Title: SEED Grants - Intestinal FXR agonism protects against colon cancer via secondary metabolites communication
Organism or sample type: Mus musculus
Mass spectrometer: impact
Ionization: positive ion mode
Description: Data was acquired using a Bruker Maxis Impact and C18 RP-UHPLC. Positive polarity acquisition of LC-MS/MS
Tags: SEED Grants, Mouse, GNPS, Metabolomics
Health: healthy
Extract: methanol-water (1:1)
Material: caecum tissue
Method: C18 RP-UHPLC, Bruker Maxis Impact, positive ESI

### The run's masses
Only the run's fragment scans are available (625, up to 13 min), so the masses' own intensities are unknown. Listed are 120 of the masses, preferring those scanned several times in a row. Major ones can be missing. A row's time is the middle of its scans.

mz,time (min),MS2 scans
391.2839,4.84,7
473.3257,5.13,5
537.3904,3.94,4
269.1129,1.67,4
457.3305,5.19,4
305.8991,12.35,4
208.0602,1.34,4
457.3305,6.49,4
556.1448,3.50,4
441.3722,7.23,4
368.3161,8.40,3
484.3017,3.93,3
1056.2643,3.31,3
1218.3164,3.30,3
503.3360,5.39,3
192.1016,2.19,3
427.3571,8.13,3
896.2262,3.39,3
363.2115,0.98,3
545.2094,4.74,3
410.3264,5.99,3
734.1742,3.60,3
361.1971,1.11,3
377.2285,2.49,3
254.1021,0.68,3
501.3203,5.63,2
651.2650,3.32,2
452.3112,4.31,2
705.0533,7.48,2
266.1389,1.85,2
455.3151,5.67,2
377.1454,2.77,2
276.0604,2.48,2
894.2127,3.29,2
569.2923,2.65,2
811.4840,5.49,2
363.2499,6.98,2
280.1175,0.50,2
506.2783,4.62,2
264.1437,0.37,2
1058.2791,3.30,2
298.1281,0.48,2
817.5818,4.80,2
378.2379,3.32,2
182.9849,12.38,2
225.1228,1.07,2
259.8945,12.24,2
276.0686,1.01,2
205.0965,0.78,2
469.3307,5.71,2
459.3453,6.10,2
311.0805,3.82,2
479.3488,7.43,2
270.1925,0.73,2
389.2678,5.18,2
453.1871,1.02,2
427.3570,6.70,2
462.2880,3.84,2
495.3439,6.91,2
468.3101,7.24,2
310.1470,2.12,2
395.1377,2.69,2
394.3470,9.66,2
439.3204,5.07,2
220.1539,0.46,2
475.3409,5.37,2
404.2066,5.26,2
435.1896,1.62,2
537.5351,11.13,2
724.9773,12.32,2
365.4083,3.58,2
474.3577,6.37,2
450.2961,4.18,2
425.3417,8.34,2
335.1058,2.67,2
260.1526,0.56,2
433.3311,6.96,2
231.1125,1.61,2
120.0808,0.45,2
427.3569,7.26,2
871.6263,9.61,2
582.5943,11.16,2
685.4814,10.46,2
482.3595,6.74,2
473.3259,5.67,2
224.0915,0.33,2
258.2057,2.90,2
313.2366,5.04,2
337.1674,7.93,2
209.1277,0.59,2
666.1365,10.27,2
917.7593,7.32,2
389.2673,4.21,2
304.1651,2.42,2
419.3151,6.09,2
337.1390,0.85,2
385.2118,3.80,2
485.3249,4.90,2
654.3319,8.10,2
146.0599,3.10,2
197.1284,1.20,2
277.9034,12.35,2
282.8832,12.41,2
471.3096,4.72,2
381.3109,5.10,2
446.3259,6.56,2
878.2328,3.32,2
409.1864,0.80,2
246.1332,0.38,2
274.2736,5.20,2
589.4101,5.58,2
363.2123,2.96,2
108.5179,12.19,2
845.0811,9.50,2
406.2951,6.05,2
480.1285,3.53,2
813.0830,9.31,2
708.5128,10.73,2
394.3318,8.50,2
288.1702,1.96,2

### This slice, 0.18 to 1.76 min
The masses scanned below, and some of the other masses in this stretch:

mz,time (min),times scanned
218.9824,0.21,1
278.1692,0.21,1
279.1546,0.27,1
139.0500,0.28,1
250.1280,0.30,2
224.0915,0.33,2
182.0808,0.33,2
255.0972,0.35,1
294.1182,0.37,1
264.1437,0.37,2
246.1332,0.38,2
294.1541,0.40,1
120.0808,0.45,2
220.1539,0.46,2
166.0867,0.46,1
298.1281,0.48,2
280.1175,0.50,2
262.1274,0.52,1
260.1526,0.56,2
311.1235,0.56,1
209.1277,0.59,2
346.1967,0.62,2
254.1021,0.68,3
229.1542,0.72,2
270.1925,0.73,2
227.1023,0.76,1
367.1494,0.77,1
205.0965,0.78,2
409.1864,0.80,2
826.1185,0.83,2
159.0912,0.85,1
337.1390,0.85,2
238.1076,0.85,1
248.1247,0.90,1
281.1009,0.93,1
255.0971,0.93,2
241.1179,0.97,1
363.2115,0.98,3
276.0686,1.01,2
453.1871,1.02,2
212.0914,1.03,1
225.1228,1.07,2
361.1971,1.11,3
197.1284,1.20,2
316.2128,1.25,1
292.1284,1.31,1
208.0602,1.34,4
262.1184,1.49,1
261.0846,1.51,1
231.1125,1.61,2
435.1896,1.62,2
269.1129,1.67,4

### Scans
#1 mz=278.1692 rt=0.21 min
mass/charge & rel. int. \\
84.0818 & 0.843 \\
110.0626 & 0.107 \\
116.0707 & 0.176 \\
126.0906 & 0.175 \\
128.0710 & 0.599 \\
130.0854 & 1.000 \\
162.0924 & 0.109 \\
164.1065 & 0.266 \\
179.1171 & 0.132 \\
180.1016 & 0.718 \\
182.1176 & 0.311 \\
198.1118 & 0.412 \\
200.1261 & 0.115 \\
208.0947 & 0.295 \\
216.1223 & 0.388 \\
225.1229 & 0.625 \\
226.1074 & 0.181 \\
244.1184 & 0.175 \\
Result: By mass alone: 116.0707 C5H10NO2+.

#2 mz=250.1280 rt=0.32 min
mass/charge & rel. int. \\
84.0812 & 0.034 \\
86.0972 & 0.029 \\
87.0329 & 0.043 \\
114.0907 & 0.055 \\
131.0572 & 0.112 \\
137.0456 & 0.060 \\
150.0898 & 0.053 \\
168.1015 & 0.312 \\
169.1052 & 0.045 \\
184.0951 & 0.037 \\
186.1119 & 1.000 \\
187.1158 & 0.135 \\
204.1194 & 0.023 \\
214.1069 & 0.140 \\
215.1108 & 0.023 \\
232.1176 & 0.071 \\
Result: Ion C10H20NO6+, likely [M+H]+ of C10H19NO6; structure open. Estimated probability 0.99. Likely class: Carboxylic acids and derivatives.
Chance of each structure for C10H19NO6 [M+H]+: CC(C)C(NCC(=O)C(O)C(O)CO)C(=O)O: 0.30 | O=C(O)CCCCNCC1(O)OCC(O)C1O: 0.08 | other: 0.62
Annotated peaks: 114.0907 = C6H12NO+ | 168.1015 = C9H14NO2+ | 186.1119 = C9H16NO3+ | 214.1069 = C10H16NO4+ | 232.1176 = C10H18NO5+

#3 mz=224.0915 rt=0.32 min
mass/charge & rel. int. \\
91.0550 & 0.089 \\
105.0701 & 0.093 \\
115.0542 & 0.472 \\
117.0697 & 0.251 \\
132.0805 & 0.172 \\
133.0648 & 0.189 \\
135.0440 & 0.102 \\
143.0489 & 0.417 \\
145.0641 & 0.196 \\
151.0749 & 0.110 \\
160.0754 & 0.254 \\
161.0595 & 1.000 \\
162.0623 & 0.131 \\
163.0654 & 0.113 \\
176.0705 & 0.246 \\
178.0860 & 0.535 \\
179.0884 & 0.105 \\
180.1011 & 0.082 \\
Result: Ion C11H14NO4+, likely [M+H]+ of C11H13NO4; structure open. Estimated probability 0.98.
Chance of each structure for C11H13NO4 [M+H]+: CC1(C(=O)O)NCCc2cc(O)c(O)cc21: 0.33 | CC1NC(C(=O)O)Cc2cc(O)c(O)cc21: 0.17 | other: 0.50
Annotated peaks: 91.0550 = C7H7+ | 105.0701 = C8H9+ | 115.0542 = C9H7+ | 117.0697 = C9H9+ | 132.0805 = C9H10N+ | 133.0648 = C9H9O+ | 135.0440 = C8H7O2+ | 143.0489 = C10H7O+ | 145.0641 = C10H9O+ | 151.0749 = C9H11O2+ | 160.0754 = C10H10NO+ | 161.0595 = C10H9O2+ | 176.0705 = C10H10NO2+ | 178.0860 = C10H12NO2+ | 180.1011 = C10H14NO2+

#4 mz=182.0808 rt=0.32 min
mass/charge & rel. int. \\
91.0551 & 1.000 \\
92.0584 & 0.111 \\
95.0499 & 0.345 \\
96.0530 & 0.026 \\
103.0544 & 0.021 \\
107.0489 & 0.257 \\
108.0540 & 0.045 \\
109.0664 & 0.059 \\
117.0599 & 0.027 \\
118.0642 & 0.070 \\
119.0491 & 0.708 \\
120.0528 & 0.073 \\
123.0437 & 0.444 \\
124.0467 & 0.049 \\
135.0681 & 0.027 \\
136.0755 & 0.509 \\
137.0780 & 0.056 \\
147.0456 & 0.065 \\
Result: C9H11NO3, seen as [M+H]+. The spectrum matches Tyrosine, NC(Cc1ccc(O)cc1)C(=O)O (MSI level 2). Could also be 3-Hydroxyphenylalanine (NC(Cc1cccc(O)c1)C(=O)O). (Organic acids and derivatives / Carboxylic acids and derivatives).
Annotated peaks: 91.0551 = C7H7+ | 95.0499 = C6H7O+ | 107.0489 = C7H7O+ | 119.0491 = C8H7O+ | 123.0437 = C7H7O2+ | 136.0755 = C8H10NO+

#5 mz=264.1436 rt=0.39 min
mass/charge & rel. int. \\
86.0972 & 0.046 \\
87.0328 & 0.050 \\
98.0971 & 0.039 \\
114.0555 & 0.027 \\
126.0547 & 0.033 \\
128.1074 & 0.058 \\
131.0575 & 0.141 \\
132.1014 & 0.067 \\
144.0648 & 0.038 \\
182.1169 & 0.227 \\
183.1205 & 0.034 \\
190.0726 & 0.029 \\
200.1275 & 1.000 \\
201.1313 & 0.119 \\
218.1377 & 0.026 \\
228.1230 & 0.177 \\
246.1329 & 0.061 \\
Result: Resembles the [M+H]+ spectrum of a known compound (CC(C)(C)C(N)C(=O)OCC(=O)C(O)C(O)C(O)CO, m/z 294.1547); the precursor differs by -CH2O. (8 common, 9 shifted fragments) Ion C11H22NO6+, neutral C11H21NO6. Treat the relationship as a lead only.
Annotated peaks: 86.0972 = C5H12N+ | 98.0971 = C6H12N+ | 126.0547 = C6H8NO2+ | 128.1074 = C7H14NO+ | 132.1014 = C6H14NO2+ | 182.1169 = C10H16NO2+ | 200.1275 = C10H18NO3+ | 218.1377 = C10H20NO4+ | 228.1230 = C11H18NO4+ | 246.1329 = C11H20NO5+

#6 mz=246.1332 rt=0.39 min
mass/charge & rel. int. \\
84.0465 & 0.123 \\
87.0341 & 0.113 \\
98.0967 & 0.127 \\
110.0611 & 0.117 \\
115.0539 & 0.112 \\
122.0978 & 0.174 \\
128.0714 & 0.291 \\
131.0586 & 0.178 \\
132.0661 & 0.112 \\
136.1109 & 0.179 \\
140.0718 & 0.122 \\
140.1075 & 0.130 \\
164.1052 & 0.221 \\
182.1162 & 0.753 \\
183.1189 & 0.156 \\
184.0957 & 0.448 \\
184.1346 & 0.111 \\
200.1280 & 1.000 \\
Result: Comes out with scan 5, and the two masses fit one molecule, C11H21NO6, as [M+H]+ there and [M+H-H2O]+ here. The ion is then C11H20NO5+.
Annotated peaks: 98.0967 = C6H12N+ | 115.0539 = C9H7+ | 128.0714 = C6H10NO2+ | 132.0661 = C5H10NO3+ | 140.1075 = C8H14NO+ | 184.0957 = C9H14NO3+ | 200.1280 = C10H18NO3+

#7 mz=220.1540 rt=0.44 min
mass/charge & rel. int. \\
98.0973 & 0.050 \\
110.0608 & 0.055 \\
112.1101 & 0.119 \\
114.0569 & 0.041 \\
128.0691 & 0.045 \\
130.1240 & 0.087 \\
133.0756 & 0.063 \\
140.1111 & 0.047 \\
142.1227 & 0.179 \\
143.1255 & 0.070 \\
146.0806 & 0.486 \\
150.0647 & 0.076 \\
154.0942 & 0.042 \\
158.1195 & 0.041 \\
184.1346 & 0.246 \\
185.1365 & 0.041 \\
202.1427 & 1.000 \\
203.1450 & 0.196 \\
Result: [M+H]+ of C10H21NO4; best candidate, uncertain: Miglustat, CCCCN1CC(O)C(O)C(O)C1CO. A better scan would help confirm this. Estimated probability 0.54.
Chance of each structure for C10H21NO4 [M+H]+: Miglustat, CCCCN1CC(O)C(O)C(O)C1CO: 0.54 | 2-butyl-6-(hydroxymethyl)piperidine-3,4,5-triol, CCCCC1NC(CO)C(O)C(O)C1O: 0.07 | other: 0.39
Annotated peaks: 98.0973 = C6H12N+ | 110.0608 = C6H8NO+ | 142.1227 = C8H16NO+ | 146.0806 = C6H12NO3+ | 202.1427 = C10H20NO3+

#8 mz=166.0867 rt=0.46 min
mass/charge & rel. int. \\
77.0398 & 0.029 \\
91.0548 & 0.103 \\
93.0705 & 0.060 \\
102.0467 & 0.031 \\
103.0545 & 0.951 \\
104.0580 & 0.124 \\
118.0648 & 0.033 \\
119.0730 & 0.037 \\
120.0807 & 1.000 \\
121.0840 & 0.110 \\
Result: Neutral formula C9H11NO2 ([M+H]+); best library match Phenylalanine, SMILES NC(Cc1ccccc1)C(=O)O. Belongs to Carboxylic acids and derivatives.
Annotated peaks: 91.0548 = C7H7+ benzyl/tropylium | 93.0705 = C7H9+ (*Cc1ccccc1) | 103.0545 = C8H7+ | 120.0807 = C8H10N+ phenylalanine immonium

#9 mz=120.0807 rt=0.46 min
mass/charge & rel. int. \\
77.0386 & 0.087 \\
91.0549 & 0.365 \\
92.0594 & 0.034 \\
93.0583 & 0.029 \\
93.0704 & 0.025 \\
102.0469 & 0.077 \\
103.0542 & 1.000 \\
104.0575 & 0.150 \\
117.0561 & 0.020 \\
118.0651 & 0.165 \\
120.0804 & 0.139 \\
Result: Composition C8H10N+; not identified further. Estimated probability 1.00.
Annotated peaks: 77.0386 = C6H5+ | 91.0549 = C7H7+ | 103.0542 = C8H7+ | 120.0804 = C8H10N+ (precursor)

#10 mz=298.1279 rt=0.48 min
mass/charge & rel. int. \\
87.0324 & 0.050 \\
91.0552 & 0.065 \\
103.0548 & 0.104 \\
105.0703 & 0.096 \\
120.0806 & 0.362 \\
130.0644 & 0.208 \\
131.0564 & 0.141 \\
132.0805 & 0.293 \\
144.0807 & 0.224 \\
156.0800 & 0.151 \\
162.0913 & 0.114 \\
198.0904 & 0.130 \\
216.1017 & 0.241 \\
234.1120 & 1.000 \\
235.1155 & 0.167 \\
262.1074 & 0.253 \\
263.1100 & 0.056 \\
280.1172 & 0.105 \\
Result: Ion C14H20NO6+, likely [M+H]+ of C14H19NO6; structure open. Estimated probability 0.99. Likely class: Carboxylic acids and derivatives.
Chance of each structure for C14H19NO6 [M+H]+: O=C(O)C(Cc1ccccc1)NCC1(O)OCC(O)C1O: 0.28 | O=CC(NC(Cc1ccccc1)C(=O)O)C(O)C(O)CO (in silico): 0.05 | O=C(O)C(Cc1ccccc1)N=CC(O)C(O)C(O)CO (in silico): 0.03 | other: 0.64
Annotated peaks: 103.0548 = C8H7+ | 105.0703 = C8H9+ | 120.0806 = C8H10N+ | 130.0644 = C9H8N+ | 132.0805 = C9H10N+ | 144.0807 = C10H10N+ | 156.0800 = C11H10N+ | 162.0913 = C10H12NO+ | 198.0904 = C13H12NO+ | 216.1017 = C13H14NO2+ | 234.1120 = C13H16NO3+ | 262.1074 = C14H16NO4+ | 280.1172 = C14H18NO5+

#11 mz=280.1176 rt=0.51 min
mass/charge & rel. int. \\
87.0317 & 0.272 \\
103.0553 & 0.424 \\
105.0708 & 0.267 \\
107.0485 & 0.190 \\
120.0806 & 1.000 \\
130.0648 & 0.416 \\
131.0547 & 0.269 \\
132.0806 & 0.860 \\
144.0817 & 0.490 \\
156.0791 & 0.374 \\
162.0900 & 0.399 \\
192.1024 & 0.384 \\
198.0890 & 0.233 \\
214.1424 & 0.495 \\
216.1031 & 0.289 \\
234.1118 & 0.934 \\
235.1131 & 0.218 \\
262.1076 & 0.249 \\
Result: Elutes with scan 10, and together they fit one molecule, C14H19NO6, as [M+H]+ there and [M+H-H2O]+ here. So this ion is probably C14H18NO5+.
Annotated peaks: 107.0485 = C7H7O+ | 120.0806 = C8H10N+ | 130.0648 = C9H8N+ | 132.0806 = C9H10N+ | 192.1024 = C11H14NO2+ | 198.0890 = C10H14O4+• | 234.1118 = C13H16NO3+ | 262.1076 = C14H16NO4+

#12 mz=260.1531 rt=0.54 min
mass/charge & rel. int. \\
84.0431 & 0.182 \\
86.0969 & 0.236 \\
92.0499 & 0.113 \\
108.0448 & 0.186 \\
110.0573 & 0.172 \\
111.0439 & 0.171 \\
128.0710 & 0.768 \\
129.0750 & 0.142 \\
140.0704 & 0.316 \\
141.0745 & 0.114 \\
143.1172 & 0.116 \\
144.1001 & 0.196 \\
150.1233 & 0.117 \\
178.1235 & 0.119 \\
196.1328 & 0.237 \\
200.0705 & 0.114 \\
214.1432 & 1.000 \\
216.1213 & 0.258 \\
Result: By mass alone: 86.0969 C5H12N+. Commonly read as 86.0969 (leucine or isoleucine immonium), though other structures fit.

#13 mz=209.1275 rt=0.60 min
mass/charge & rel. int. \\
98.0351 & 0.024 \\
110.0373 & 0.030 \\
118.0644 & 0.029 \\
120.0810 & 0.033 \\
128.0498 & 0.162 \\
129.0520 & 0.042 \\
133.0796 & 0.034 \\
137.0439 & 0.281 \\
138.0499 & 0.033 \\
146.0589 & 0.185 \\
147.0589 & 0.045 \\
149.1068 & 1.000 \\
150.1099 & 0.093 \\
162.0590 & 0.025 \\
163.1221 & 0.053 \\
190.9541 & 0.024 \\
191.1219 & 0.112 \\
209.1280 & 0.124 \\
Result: Tentative composition C11H17N2O2+. Estimated probability 0.76.
Annotated peaks: 128.0498 = C9H6N+ | 149.1068 = C9H13N2+ | 163.1221 = C10H15N2+ | 209.1280 = C11H17N2O2+ (precursor)

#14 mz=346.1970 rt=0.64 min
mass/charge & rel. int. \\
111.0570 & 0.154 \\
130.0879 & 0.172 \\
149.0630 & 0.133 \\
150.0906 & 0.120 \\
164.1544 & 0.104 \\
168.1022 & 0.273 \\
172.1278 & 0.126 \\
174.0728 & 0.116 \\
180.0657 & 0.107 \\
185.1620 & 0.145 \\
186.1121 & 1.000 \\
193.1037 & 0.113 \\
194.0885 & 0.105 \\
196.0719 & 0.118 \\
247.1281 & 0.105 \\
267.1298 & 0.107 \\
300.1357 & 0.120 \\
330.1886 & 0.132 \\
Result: By mass alone: 168.1022 C9H14NO2+.

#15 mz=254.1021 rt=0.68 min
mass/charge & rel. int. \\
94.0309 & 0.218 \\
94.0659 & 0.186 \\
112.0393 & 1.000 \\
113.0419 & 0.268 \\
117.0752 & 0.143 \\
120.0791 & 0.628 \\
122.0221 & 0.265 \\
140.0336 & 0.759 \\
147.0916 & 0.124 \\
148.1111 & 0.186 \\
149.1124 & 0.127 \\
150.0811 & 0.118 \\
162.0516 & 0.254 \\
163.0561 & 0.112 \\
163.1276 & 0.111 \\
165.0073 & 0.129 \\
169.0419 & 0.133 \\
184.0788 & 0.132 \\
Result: Ion C12H16NO5+, likely [M+H]+ of C12H15NO5; structure open.

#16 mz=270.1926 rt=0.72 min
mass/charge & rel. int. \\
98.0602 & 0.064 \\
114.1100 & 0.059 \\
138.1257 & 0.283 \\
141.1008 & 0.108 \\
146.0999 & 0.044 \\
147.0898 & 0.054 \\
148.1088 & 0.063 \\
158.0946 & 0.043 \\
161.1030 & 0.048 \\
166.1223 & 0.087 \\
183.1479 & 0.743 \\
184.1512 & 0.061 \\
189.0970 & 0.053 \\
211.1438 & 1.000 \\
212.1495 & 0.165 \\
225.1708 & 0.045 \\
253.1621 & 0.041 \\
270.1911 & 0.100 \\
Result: Tentatively cyclo(L-Leu-Arg), CC(C)CC1NC(=O)C(CCCNC(=N)N)NC1=O or a related isomer (C12H23N5O2, [M+H]+). Estimated probability 0.59. Likely class: Carboxylic acids and derivatives.
Annotated peaks: 98.0602 = C5H8NO+ | 148.1088 = C5H14N3O2+ | 161.1030 = C5H13N4O2+ | 166.1223 = C10H16NO+ | 211.1438 = C11H19N2O2+ | 225.1708 = C11H21N4O+ | 270.1911 = C12H24N5O2+ (precursor)

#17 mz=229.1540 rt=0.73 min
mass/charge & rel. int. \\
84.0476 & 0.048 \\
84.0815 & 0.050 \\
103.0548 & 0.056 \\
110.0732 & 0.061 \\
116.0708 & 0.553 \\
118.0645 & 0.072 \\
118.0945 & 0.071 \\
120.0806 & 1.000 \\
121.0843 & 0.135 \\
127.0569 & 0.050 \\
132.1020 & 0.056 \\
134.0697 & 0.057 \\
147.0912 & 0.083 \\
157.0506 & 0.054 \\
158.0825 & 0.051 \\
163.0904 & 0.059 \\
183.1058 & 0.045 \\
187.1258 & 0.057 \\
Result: Tentative composition C11H21N2O3+. Estimated probability 0.54.
Annotated peaks: 84.0815 = C5H10N+ | 103.0548 = C8H7+ | 116.0708 = C5H10NO2+ | 118.0645 = C8H8N+ | 120.0806 = C8H10N+ | 132.1020 = C6H14NO2+ | 147.0912 = C9H11N2+

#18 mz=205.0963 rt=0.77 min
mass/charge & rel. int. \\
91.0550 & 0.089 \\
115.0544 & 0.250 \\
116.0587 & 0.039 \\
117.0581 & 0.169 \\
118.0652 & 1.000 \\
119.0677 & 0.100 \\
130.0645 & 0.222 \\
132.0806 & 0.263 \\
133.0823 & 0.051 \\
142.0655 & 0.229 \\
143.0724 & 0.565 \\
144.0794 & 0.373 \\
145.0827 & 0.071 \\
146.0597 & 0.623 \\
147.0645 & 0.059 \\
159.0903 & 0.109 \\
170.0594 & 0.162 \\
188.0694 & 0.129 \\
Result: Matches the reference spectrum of Tryptophan. Formula C11H12N2O2, ion [M+H]+, structure NC(Cc1c[nH]c2ccccc12)C(=O)O. Class: Indoles and derivatives.
Annotated peaks: 91.0550 = C7H7+ | 115.0544 = C9H7+ | 117.0581 = C8H7N+• | 118.0652 = C8H8N+ (*c1c[nH]c2ccccc12) | 130.0645 = C9H8N+ indolylmethyl (quinolinium) | 132.0806 = C9H10N+ (*Cc1c[nH]c2ccccc12) | 142.0655 = C10H8N+ | 143.0724 = C10H9N+• | 146.0597 = C9H8NO+ | 170.0594 = C11H8NO+

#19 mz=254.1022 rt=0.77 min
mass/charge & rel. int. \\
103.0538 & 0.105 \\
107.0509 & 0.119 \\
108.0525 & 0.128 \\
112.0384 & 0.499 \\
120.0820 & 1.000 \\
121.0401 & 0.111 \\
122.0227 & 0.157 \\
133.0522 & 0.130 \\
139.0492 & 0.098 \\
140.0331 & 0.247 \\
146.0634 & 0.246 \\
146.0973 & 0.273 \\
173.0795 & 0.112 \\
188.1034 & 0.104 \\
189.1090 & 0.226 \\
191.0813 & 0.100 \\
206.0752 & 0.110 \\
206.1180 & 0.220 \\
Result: Tentative composition C12H16NO5+. A better scan would help confirm this.

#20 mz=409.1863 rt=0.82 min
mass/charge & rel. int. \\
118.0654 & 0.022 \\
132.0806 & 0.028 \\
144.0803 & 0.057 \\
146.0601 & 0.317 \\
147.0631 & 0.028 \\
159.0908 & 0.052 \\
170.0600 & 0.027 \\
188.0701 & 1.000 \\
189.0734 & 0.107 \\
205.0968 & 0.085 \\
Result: Composition C22H25N4O4+; not identified further. Estimated probability 0.99. Likely class: Indoles and derivatives.
Annotated peaks: 144.0803 = C10H10N+ | 146.0601 = C9H8NO+ | 159.0908 = C10H11N2+ | 188.0701 = C11H10NO2+ | 205.0968 = C11H13N2O2+

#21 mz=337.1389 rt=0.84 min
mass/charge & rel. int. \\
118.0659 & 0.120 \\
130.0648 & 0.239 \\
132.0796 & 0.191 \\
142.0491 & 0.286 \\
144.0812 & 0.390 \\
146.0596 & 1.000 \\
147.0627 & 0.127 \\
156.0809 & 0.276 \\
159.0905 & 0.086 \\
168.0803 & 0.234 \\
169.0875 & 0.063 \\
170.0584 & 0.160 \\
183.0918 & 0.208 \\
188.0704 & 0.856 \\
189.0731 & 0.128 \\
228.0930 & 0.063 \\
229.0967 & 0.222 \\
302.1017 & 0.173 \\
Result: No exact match. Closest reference: 1-beta-D-Glucopyranosyl-L-tryptophan, NC(Cc1cn(C2OC(CO)C(O)C(O)C2O)c2ccccc12)C(=O)O ([M+H]+ 367.1500), shifted by -30.0106 (-CH2O). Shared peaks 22, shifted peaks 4. That gives C16H20N2O6 ([M+H]+). The scaffold is a hypothesis.
Annotated peaks: 118.0659 = C8H8N+ | 130.0648 = C9H8N+ | 142.0491 = C6H8NO3+ | 144.0812 = C10H10N+ | 146.0596 = C9H8NO+ | 156.0809 = C11H10N+ | 168.0803 = C12H10N+ | 183.0918 = C12H11N2+ | 188.0704 = C11H10NO2+ | 229.0967 = C13H13N2O2+ | 302.1017 = C16H16NO5+

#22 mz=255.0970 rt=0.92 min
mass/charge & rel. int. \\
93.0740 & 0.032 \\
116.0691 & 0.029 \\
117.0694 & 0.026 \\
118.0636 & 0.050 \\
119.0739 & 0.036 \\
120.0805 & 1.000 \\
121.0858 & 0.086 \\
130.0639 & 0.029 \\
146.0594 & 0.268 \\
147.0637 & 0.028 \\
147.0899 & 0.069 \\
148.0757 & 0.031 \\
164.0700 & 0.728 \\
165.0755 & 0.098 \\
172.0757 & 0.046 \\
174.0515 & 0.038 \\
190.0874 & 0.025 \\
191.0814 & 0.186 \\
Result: Composition C11H15N2O5+; not identified further. Estimated probability 0.98.
Annotated peaks: 120.0805 = C8H10N+ | 146.0594 = C9H8NO+ | 164.0700 = C9H10NO2+ | 191.0814 = C10H11N2O2+

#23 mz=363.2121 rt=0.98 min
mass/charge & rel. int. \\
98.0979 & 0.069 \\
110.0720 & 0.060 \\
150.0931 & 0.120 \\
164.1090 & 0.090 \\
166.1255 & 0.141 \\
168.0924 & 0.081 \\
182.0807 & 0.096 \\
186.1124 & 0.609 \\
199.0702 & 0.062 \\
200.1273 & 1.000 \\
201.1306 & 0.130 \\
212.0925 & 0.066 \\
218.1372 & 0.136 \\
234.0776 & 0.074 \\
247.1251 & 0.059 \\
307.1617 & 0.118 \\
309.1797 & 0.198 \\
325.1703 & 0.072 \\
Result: Tentative composition C16H31N2O7+. A better scan would help confirm this. Estimated probability 0.69.
Chance of each structure for C16H30N2O7 [M+H]+: CC(C)C(NC(=O)C(NCC1(O)OCCC(O)C1O)C(C)C)C(=O)O (in silico): 0.11 | other: 0.89
Annotated peaks: 182.0807 = C9H12NO3+ | 186.1124 = C9H16NO3+ | 199.0702 = C8H11N2O4+ | 200.1273 = C10H18NO3+ | 309.1797 = C16H25N2O4+

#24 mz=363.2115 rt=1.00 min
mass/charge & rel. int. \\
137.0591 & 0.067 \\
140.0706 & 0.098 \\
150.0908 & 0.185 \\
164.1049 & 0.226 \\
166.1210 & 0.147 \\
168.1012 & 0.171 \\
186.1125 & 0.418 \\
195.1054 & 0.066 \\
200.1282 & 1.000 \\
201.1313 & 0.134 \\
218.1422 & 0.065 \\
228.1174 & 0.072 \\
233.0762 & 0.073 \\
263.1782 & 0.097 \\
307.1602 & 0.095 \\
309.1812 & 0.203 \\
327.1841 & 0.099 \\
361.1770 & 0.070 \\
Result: Ion C16H31N2O7+, likely [M+H]+ of C16H30N2O7; structure open. A better scan would help confirm this. Estimated probability 0.82.
Annotated peaks: 137.0591 = C8H9O2+ | 140.0706 = C7H10NO2+ | 150.0908 = C9H12NO+ | 168.1012 = C9H14NO2+ | 186.1125 = C9H16NO3+ | 200.1282 = C10H18NO3+ | 233.0762 = C8H13N2O6+ | 309.1812 = C16H25N2O4+

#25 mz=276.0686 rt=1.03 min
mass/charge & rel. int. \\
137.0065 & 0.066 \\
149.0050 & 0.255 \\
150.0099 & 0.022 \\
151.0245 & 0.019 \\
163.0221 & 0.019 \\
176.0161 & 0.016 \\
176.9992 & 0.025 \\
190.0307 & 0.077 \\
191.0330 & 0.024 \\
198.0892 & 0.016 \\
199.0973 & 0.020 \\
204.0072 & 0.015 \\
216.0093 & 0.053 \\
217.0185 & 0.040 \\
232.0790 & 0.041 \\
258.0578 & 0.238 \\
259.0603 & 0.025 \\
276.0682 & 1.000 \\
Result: Losses from the precursor: H2O to 258.0578, CO2 to 232.0790.

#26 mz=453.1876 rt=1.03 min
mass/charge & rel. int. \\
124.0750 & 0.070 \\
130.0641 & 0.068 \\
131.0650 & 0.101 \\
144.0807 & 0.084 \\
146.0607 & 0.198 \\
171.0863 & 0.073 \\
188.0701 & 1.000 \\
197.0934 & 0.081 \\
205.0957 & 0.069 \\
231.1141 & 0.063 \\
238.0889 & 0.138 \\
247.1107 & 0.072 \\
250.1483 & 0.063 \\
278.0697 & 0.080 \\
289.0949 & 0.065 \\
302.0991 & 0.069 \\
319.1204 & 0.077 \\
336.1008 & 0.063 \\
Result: By mass alone: 144.0807 C10H10N+.

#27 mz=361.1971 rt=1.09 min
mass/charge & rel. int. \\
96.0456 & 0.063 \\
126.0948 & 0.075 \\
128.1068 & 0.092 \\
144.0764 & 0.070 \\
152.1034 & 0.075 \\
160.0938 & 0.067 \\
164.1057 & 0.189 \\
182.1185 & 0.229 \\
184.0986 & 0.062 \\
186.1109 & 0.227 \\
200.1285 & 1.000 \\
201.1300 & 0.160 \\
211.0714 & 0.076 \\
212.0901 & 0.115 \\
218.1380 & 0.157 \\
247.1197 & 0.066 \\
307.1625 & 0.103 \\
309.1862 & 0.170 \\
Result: Tentative composition C16H29N2O7+. A better scan would help confirm this. Estimated probability 0.58.
Annotated peaks: 128.1068 = C7H14NO+ | 200.1285 = C10H18NO3+ | 218.1380 = C10H20NO4+

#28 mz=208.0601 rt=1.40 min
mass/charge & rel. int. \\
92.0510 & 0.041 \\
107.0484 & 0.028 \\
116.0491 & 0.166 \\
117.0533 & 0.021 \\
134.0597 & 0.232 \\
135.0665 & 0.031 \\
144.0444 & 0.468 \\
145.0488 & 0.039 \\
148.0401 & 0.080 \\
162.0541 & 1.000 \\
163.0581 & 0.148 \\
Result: Ion C10H10NO4+, likely [M+H]+ of C10H9NO4; structure open. Estimated probability 1.00. Likely class: Indoles and derivatives.
Chance of each structure for C10H9NO4 [M+H]+: 2-(7-hydroxy-2-oxo-1,3-dihydroindol-3-yl)acetic acid, O=C(O)CC1C(=O)Nc2c(O)cccc21: 0.14 | 2-(6-hydroxy-2-oxo-1,3-dihydroindol-3-yl)acetic acid, O=C(O)CC1C(=O)Nc2cc(O)ccc21: 0.05 | 2-(5-hydroxy-2-oxo-1,3-dihydroindol-3-yl)acetic acid, O=C(O)CC1C(=O)Nc2ccc(O)cc21 (in silico): 0.03 | other: 0.78
Annotated peaks: 116.0491 = C8H6N+ | 134.0597 = C8H8NO+ | 144.0444 = C9H6NO+ | 148.0401 = C8H6NO2+ | 162.0541 = C9H8NO2+

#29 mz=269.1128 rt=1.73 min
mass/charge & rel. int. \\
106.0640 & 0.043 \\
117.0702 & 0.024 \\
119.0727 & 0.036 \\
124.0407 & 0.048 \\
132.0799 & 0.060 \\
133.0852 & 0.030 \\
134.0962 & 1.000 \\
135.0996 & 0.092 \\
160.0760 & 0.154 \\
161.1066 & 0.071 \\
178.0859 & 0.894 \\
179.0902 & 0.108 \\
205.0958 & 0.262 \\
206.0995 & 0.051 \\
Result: Ion C12H17N2O5+, likely [M+H]+ of C12H16N2O5; structure open. Estimated probability 0.93. Likely class: Carboxylic acids and derivatives.
Chance of each structure for C12H16N2O5 [M+H]+: NC(CCCCn1c(C=O)ccc1C(=O)O)C(=O)O (in silico): 0.19 | other: 0.81
Annotated peaks: 132.0799 = C9H10N+ | 134.0962 = C9H12N+ | 160.0760 = C10H10NO+ | 161.1066 = C10H13N2+ | 178.0859 = C10H12NO2+

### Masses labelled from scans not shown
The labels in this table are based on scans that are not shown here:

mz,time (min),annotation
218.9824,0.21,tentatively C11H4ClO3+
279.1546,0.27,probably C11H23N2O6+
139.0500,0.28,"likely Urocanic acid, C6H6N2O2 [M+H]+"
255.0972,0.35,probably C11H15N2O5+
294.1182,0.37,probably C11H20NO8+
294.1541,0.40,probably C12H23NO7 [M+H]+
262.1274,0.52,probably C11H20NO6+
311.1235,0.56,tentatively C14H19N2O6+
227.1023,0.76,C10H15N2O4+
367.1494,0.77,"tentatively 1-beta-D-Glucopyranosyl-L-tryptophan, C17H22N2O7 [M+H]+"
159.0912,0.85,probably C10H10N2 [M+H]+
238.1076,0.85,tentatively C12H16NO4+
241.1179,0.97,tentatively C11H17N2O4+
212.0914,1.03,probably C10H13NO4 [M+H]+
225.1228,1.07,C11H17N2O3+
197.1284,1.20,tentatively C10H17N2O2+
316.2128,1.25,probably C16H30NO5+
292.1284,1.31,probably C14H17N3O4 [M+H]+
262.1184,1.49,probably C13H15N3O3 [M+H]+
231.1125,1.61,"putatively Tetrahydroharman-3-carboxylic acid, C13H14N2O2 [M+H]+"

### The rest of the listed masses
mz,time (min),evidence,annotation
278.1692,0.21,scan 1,not assigned
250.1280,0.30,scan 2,probably C10H19NO6 [M+H]+
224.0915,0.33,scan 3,probably C11H13NO4 [M+H]+
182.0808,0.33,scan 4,"putatively Tyrosine or an isomer, C9H11NO3 [M+H]+"
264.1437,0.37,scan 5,probably C11H21NO6 [M+H]+
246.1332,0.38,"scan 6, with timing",probably [M+H-H2O]+ of the molecule that gives 264.1437 (C11H21NO6)
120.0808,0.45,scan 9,C8H10N+
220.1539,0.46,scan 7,"tentatively Miglustat, C10H21NO4 [M+H]+"
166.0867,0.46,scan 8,"putatively Phenylalanine, C9H11NO2 [M+H]+"
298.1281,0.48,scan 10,probably C14H19NO6 [M+H]+
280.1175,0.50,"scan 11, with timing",probably [M+H-H2O]+ of the molecule that gives 298.1281 (C14H19NO6)
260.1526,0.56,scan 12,not assigned
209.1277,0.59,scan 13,tentatively C11H17N2O2+
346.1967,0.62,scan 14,not assigned
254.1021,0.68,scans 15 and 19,probably C12H15NO5 [M+H]+
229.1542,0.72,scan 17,tentatively C11H21N2O3+
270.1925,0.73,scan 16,"tentatively cyclo(L-Leu-Arg) or an isomer, C12H23N5O2 [M+H]+"
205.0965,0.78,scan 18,"putatively Tryptophan, C11H12N2O2 [M+H]+"
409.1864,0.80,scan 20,C22H25N4O4+
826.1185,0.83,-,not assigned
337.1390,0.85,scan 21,probably C16H20N2O6 [M+H]+
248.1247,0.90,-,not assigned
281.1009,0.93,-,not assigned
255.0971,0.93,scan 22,C11H15N2O5+
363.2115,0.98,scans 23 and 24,probably C16H30N2O7 [M+H]+
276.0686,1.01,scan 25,not assigned
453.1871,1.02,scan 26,not assigned
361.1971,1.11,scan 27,tentatively C16H29N2O7+
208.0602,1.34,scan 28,probably C10H9NO4 [M+H]+
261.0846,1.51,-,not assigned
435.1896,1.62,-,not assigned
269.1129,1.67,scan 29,probably C12H16N2O5 [M+H]+

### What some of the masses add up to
- At 0.37 min, 2 masses probably come from one molecule, C11H21NO6: 264.1437 [M+H]+ and 246.1332 [M+H-H2O]+.
- At 0.48 min, 2 masses probably come from one molecule, C14H19NO6: 298.1281 [M+H]+ and 280.1175 [M+H-H2O]+.